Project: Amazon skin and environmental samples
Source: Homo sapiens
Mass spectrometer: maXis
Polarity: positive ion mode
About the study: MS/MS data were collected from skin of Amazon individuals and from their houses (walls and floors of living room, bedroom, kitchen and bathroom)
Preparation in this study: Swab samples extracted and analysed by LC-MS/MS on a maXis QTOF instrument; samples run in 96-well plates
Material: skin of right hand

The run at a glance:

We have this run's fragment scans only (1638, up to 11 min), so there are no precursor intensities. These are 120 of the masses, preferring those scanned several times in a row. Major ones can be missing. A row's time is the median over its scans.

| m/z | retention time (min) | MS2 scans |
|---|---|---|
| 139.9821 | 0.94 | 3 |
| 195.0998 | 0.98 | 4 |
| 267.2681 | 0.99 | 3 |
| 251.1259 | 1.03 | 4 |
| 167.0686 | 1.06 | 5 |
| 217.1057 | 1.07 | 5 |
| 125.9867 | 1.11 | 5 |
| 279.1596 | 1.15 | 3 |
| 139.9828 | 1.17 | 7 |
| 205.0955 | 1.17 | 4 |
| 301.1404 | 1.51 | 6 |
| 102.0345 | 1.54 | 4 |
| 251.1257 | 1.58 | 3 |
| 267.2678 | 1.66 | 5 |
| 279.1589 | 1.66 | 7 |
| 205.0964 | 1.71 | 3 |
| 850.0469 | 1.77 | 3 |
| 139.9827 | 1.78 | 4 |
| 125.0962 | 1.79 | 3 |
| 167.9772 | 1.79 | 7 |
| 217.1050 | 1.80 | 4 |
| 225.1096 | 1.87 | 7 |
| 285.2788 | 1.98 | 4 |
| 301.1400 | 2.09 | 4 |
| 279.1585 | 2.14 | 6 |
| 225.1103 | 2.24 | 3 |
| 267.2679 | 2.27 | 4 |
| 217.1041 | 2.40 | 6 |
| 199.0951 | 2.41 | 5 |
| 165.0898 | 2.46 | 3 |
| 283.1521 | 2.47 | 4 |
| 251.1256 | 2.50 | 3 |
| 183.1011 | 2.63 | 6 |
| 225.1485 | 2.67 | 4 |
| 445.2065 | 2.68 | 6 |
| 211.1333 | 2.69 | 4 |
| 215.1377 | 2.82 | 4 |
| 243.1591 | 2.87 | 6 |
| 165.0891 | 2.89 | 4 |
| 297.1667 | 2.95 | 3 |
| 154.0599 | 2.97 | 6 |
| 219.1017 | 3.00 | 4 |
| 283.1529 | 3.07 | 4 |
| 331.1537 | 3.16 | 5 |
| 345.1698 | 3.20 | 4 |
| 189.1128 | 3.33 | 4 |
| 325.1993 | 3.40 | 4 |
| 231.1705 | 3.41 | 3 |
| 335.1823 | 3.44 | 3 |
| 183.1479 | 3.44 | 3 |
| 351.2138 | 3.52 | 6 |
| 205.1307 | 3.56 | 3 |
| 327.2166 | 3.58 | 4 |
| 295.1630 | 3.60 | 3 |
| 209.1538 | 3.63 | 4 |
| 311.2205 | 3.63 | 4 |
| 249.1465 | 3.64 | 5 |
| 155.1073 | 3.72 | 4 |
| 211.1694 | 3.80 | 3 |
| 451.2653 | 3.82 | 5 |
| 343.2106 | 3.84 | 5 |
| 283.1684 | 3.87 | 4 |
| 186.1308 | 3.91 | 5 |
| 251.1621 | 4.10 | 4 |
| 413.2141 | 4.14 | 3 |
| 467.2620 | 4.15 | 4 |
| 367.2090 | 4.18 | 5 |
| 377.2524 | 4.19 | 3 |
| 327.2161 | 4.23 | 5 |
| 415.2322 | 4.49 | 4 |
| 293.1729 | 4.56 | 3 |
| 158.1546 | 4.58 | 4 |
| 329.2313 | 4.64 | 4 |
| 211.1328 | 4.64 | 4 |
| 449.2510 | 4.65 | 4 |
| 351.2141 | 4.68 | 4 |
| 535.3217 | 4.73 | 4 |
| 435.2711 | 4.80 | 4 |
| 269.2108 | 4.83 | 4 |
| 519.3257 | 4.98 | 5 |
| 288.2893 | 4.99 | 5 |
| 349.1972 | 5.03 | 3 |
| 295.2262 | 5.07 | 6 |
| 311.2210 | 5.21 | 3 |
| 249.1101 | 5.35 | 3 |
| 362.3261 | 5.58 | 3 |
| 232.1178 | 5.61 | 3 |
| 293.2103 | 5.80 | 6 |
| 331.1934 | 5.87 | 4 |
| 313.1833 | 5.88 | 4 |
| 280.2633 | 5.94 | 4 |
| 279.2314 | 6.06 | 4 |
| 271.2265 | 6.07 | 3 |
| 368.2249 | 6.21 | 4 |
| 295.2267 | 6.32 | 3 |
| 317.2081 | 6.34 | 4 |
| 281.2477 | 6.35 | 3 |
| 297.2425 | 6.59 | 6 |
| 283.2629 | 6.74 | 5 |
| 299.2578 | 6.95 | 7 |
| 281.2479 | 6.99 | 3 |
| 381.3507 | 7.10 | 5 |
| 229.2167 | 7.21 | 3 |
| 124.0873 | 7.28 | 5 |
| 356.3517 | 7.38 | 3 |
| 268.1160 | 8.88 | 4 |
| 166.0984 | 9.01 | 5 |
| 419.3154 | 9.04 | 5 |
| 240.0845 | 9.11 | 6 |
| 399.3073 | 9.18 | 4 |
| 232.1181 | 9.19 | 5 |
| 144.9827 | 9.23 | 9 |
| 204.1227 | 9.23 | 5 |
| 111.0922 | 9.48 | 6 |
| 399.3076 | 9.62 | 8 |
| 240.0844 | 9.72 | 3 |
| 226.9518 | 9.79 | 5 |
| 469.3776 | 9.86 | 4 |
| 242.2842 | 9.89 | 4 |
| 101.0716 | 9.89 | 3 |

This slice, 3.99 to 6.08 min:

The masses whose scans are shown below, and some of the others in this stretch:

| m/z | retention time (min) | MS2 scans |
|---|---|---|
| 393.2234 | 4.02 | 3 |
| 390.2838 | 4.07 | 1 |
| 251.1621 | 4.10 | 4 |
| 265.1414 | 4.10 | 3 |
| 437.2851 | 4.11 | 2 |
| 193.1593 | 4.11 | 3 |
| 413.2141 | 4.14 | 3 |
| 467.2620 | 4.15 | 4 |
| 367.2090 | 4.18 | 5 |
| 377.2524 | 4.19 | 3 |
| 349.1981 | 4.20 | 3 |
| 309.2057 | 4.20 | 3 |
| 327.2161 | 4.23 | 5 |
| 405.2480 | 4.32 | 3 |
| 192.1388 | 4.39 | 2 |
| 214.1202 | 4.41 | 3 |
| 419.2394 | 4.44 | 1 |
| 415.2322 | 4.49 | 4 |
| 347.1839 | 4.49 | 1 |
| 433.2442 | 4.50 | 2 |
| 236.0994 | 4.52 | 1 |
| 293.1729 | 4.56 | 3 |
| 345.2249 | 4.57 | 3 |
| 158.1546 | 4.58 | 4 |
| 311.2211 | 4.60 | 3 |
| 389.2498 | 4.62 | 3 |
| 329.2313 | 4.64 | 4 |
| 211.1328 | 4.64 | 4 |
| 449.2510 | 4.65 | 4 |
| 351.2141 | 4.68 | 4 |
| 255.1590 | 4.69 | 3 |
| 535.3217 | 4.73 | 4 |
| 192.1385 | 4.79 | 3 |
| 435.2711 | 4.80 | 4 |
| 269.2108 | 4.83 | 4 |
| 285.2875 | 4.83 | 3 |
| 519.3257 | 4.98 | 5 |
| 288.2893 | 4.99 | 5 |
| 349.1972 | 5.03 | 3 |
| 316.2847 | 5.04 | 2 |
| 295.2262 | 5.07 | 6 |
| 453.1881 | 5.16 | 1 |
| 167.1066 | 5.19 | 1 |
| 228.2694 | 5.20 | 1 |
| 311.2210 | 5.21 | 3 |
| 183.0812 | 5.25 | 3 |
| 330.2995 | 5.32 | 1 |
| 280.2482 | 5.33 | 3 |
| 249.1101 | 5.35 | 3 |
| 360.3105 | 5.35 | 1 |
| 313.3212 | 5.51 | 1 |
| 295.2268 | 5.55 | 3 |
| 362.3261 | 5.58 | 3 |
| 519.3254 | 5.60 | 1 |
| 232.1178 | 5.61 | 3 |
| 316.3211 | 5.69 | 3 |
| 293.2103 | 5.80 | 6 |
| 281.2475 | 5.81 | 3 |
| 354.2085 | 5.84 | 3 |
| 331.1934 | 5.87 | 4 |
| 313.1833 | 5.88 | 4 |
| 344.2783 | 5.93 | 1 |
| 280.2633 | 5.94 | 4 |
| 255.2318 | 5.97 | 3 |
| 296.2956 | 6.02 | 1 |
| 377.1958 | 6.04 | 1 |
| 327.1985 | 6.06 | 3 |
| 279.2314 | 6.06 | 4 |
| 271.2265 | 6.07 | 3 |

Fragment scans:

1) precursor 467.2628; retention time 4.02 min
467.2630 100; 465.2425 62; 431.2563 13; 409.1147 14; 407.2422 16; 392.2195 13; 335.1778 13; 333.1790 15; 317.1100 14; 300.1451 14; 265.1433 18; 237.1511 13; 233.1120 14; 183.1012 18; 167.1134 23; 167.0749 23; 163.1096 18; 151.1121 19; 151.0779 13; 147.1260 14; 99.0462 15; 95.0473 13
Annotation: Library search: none. No formula scored well. Neutral losses: C2H4O2 to 407.2422. By mass alone: 151.1121 C10H15O+.

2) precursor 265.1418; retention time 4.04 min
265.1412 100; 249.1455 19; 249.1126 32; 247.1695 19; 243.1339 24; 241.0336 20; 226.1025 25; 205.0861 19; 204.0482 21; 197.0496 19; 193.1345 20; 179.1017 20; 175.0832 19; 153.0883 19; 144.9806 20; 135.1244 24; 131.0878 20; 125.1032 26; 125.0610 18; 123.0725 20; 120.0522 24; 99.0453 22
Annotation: Best ion formula, uncertain: C13H22NaO4+. Another ion of the same compound would help confirm this. Some main peaks are unassigned, so the spectrum may be mixed.

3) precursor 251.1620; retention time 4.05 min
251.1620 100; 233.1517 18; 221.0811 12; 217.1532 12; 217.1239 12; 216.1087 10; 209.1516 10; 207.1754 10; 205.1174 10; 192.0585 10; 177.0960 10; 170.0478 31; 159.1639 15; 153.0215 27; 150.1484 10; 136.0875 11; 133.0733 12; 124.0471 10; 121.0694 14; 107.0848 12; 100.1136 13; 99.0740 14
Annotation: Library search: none. No formula scored well. Neutral losses: H2O to 233.1517, C2H2O to 209.1516. By mass alone: 107.0848 C8H11+.

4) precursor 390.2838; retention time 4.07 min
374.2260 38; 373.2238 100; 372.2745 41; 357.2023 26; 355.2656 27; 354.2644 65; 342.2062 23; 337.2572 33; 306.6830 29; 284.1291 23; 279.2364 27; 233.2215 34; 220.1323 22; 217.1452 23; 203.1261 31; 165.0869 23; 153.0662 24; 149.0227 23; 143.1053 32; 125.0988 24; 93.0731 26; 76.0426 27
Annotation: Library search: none. No formula scored well. Neutral losses: H2O to 372.2745.

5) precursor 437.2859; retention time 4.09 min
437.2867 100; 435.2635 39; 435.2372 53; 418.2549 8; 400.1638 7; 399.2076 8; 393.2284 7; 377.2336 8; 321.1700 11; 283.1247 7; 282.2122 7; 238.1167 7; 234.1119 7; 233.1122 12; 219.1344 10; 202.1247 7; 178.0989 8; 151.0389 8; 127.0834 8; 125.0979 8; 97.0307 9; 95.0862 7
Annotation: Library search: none. No formula scored well. By mass alone: 95.0862 C7H11+.

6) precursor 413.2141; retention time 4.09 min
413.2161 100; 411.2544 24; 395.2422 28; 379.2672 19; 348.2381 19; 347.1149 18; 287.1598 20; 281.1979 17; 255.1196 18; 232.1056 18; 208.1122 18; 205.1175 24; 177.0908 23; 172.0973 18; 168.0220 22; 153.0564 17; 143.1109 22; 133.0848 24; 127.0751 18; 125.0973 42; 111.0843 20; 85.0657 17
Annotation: The ion is C19H34NaO8+. Another ion of the same compound would help confirm this.

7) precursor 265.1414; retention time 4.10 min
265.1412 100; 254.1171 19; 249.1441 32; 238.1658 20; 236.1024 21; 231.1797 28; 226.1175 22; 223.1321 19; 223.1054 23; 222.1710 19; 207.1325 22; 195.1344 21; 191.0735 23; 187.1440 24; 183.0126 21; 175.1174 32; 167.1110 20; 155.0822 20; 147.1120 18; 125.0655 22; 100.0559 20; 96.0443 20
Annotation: Best ion formula, uncertain: C13H22NaO4+. Another ion of the same compound would help confirm this. Some main peaks are unassigned, so the spectrum may be mixed.

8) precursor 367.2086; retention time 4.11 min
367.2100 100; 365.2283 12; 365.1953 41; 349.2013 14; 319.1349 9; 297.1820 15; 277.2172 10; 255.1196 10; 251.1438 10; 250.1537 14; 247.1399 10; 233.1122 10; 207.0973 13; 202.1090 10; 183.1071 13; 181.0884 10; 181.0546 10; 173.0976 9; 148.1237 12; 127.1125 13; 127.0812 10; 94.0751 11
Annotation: Best ion formula, uncertain: C18H32NaO6+. This scan alone may not settle the call.

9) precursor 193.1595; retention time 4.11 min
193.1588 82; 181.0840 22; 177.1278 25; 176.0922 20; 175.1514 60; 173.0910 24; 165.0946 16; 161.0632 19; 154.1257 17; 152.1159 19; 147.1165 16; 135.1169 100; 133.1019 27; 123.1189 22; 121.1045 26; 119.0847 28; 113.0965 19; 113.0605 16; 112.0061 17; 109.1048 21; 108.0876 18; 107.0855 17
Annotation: C13H21O+; most likely C13H20O as [M+H]+. No structure assigned.

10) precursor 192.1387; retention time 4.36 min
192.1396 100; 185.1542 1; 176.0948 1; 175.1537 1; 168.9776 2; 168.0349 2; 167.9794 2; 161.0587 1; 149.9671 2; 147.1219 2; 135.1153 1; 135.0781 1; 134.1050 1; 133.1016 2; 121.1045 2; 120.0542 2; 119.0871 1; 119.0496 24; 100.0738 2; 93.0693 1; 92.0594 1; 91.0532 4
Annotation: The ion is C12H18NO+. Confidence 1.00.
Fragment ions: 93.0693 C7H9+ (C5H9NO lost); 119.0496 C8H7O+ (C4H11N lost); 133.1016 C10H13+ (C2H5NO lost); 192.1396 C12H18NO+ (precursor)

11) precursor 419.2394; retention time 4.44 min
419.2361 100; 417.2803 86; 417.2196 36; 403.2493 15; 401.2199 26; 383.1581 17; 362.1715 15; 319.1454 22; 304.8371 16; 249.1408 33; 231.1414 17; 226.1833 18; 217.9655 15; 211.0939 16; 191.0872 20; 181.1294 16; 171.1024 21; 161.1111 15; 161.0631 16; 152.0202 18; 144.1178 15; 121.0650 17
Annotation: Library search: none. No formula scored well. By mass alone: 171.1024 C9H15O3+.

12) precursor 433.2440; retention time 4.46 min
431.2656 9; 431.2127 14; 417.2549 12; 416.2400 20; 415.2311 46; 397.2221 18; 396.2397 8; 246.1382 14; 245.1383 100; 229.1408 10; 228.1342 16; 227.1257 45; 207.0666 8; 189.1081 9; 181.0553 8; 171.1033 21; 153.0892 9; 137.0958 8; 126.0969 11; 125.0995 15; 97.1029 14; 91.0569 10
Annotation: Best ion formula, uncertain: C21H37O9+.
Fragment ions: 137.0958 C9H13O+; 207.0666 C11H11O4+; 245.1383 C12H21O5+; 397.2221 C21H33O7+ (2 H2O lost); 415.2311 C21H35O8+ (H2O lost); 416.2400 C21H36O8+•

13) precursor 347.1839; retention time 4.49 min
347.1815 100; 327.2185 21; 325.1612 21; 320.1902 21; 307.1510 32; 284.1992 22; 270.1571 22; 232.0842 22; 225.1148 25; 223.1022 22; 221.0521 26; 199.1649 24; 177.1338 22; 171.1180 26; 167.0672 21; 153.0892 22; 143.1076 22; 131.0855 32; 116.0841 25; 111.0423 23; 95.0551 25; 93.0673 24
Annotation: Best ion formula, uncertain: C18H28NaO5+. Another ion of the same compound would help confirm this.

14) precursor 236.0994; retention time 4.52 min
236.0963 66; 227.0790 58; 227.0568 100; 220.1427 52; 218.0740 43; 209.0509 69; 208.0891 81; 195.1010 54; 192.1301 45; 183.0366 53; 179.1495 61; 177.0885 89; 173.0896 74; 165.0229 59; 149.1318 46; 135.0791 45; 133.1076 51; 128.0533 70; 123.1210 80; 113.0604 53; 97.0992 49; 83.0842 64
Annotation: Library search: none. No formula scored well. By mass alone: 113.0604 C6H9O2+.

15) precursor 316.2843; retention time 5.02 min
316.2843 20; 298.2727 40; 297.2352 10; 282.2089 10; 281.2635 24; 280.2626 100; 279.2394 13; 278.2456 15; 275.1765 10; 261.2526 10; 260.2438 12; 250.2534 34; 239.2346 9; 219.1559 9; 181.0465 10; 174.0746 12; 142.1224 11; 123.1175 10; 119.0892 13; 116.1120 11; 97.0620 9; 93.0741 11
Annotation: The ion is C18H38NO3+. Confidence 0.96.
Fragment ions: 123.1175 C9H15+; 142.1224 C8H16NO+; 250.2534 C17H32N+; 280.2626 C18H34NO+ (2 H2O lost); 298.2727 C18H36NO2+ (H2O lost); 316.2843 C18H38NO3+ (precursor)

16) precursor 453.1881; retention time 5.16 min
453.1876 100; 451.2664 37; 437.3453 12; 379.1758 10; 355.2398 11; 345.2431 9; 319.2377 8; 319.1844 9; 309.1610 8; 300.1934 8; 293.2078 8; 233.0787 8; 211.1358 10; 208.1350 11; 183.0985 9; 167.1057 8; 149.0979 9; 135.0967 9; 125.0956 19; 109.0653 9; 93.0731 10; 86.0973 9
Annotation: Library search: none. No formula scored well. By mass alone: 109.0653 C7H9O+, 86.0973 C5H12N+.

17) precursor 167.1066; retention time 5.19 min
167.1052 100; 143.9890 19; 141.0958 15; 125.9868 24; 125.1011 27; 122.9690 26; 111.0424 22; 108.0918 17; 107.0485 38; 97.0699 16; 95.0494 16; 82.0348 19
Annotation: C10H15O2+; most likely C10H14O2 as [M+H]+. No structure assigned.

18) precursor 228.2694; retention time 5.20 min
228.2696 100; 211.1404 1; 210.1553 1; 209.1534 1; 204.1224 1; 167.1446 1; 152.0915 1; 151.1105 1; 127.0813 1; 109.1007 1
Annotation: Best ion formula, uncertain: C15H34N+.

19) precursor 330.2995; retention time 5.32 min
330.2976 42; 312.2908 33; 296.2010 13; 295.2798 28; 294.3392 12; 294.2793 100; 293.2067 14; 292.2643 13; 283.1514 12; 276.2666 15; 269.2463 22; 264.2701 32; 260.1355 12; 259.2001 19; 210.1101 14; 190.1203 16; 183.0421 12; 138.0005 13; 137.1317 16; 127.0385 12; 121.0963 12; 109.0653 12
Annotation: Best ion formula, uncertain: C19H40NO3+.

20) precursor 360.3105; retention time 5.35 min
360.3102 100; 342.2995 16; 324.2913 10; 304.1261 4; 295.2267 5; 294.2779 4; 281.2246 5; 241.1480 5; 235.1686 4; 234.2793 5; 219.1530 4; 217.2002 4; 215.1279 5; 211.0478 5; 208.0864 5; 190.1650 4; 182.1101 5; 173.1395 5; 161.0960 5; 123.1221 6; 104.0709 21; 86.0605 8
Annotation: Best ion formula, uncertain: C20H42NO4+.

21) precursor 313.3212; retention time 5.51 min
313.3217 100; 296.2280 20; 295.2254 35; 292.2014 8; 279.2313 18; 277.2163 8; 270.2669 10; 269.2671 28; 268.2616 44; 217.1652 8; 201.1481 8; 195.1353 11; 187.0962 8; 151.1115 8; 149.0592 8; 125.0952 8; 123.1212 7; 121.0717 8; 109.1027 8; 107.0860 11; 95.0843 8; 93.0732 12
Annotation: Best ion formula, uncertain: C19H41N2O+. This scan alone may not settle the call.

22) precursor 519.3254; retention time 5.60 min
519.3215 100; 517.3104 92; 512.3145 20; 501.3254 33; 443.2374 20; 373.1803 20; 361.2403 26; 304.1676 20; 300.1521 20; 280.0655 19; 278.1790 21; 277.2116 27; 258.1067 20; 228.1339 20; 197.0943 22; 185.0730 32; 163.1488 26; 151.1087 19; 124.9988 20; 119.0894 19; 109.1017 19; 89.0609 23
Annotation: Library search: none. No formula scored well. By mass alone: 163.1488 C12H19+, 109.1017 C8H13+.

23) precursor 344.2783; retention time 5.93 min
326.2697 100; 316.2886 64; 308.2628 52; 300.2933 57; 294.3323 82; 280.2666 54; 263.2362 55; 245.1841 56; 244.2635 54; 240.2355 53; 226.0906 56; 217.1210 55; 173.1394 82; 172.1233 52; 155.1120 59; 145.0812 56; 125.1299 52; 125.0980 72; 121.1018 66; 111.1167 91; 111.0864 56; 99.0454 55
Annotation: Best ion formula, uncertain: C19H38NO4+. Some main peaks are unassigned, so the spectrum may be mixed.

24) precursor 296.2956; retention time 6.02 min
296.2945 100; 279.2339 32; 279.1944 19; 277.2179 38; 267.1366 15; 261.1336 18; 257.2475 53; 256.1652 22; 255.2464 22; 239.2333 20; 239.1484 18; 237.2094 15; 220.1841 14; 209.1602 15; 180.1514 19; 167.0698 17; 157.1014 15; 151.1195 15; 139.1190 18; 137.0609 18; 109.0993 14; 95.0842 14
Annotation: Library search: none. No formula scored well.

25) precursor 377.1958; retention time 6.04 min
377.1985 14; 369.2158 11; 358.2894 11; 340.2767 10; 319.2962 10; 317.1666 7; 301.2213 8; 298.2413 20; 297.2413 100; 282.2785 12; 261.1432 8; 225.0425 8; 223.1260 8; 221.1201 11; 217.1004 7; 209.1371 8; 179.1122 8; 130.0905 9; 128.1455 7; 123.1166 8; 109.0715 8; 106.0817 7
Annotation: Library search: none. No formula scored well. By mass alone: 123.1166 C9H15+.

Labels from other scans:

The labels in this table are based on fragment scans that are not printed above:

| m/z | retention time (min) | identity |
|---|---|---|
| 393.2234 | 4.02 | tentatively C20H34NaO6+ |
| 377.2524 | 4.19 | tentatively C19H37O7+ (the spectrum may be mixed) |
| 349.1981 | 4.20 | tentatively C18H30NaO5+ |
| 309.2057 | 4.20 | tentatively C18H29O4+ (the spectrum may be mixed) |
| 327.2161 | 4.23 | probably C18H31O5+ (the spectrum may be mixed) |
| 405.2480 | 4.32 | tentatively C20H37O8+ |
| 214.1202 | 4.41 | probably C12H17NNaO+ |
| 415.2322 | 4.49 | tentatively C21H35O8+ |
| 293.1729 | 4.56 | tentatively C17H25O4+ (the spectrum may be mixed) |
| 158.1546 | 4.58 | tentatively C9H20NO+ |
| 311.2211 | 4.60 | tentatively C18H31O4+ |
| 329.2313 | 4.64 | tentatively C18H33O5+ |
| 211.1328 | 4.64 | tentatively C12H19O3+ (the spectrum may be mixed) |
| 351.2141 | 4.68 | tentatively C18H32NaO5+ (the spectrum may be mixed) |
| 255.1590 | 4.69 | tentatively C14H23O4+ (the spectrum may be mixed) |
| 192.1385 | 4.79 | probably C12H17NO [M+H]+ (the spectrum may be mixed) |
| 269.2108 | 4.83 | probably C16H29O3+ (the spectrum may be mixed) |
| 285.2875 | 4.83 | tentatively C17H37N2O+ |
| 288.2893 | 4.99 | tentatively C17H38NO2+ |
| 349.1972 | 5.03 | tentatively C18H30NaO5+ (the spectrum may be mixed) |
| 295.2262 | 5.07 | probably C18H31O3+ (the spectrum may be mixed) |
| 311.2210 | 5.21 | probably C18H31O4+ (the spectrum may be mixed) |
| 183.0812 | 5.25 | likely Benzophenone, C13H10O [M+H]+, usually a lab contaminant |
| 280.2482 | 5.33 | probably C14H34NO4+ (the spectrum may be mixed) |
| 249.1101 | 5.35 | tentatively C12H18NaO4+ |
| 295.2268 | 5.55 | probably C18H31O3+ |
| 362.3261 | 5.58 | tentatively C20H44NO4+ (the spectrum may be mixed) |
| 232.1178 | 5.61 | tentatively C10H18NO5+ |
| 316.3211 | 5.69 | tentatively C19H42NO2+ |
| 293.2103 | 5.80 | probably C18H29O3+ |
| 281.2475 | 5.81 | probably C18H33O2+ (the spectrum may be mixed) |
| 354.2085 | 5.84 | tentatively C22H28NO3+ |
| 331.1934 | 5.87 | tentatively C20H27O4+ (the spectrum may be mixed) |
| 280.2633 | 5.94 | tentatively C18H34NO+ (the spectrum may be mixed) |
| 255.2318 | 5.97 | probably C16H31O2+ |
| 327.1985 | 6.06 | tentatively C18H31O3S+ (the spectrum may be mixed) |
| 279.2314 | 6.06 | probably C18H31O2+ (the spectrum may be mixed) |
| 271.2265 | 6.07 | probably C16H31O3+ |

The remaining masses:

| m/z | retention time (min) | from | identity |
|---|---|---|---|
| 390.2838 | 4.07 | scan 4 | unknown |
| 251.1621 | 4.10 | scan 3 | unknown |
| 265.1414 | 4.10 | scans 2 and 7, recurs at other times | tentatively C13H22NaO4+ (the spectrum may be mixed) (perhaps background, or a peak's tail) |
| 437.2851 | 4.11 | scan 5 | unknown |
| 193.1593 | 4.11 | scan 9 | probably C13H20O [M+H]+ |
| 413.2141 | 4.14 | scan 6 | probably C19H34NaO8+ |
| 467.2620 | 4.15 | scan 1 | unknown |
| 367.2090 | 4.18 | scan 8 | tentatively C18H32NaO6+ |
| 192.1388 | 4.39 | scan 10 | C12H18NO+ |
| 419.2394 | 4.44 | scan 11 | unknown |
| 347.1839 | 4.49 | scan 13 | tentatively C18H28NaO5+ |
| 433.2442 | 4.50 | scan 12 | tentatively C21H37O9+ |
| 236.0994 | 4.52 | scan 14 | unknown |
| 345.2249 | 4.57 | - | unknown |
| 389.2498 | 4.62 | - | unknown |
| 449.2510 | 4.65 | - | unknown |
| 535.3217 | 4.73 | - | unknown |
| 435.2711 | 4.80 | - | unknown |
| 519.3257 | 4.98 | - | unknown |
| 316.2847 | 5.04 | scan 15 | C18H38NO3+ |
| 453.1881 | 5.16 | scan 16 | unknown |
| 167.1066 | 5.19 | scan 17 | probably C10H14O2 [M+H]+ |
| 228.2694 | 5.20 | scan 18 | tentatively C15H34N+ |
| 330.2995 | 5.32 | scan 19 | tentatively C19H40NO3+ |
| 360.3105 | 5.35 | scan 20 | tentatively C20H42NO4+ |
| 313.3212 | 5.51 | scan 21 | tentatively C19H41N2O+ |
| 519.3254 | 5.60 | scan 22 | unknown |
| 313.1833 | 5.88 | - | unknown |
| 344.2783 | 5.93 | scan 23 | tentatively C19H38NO4+ (the spectrum may be mixed) |
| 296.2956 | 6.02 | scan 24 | unknown |
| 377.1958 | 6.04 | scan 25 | unknown |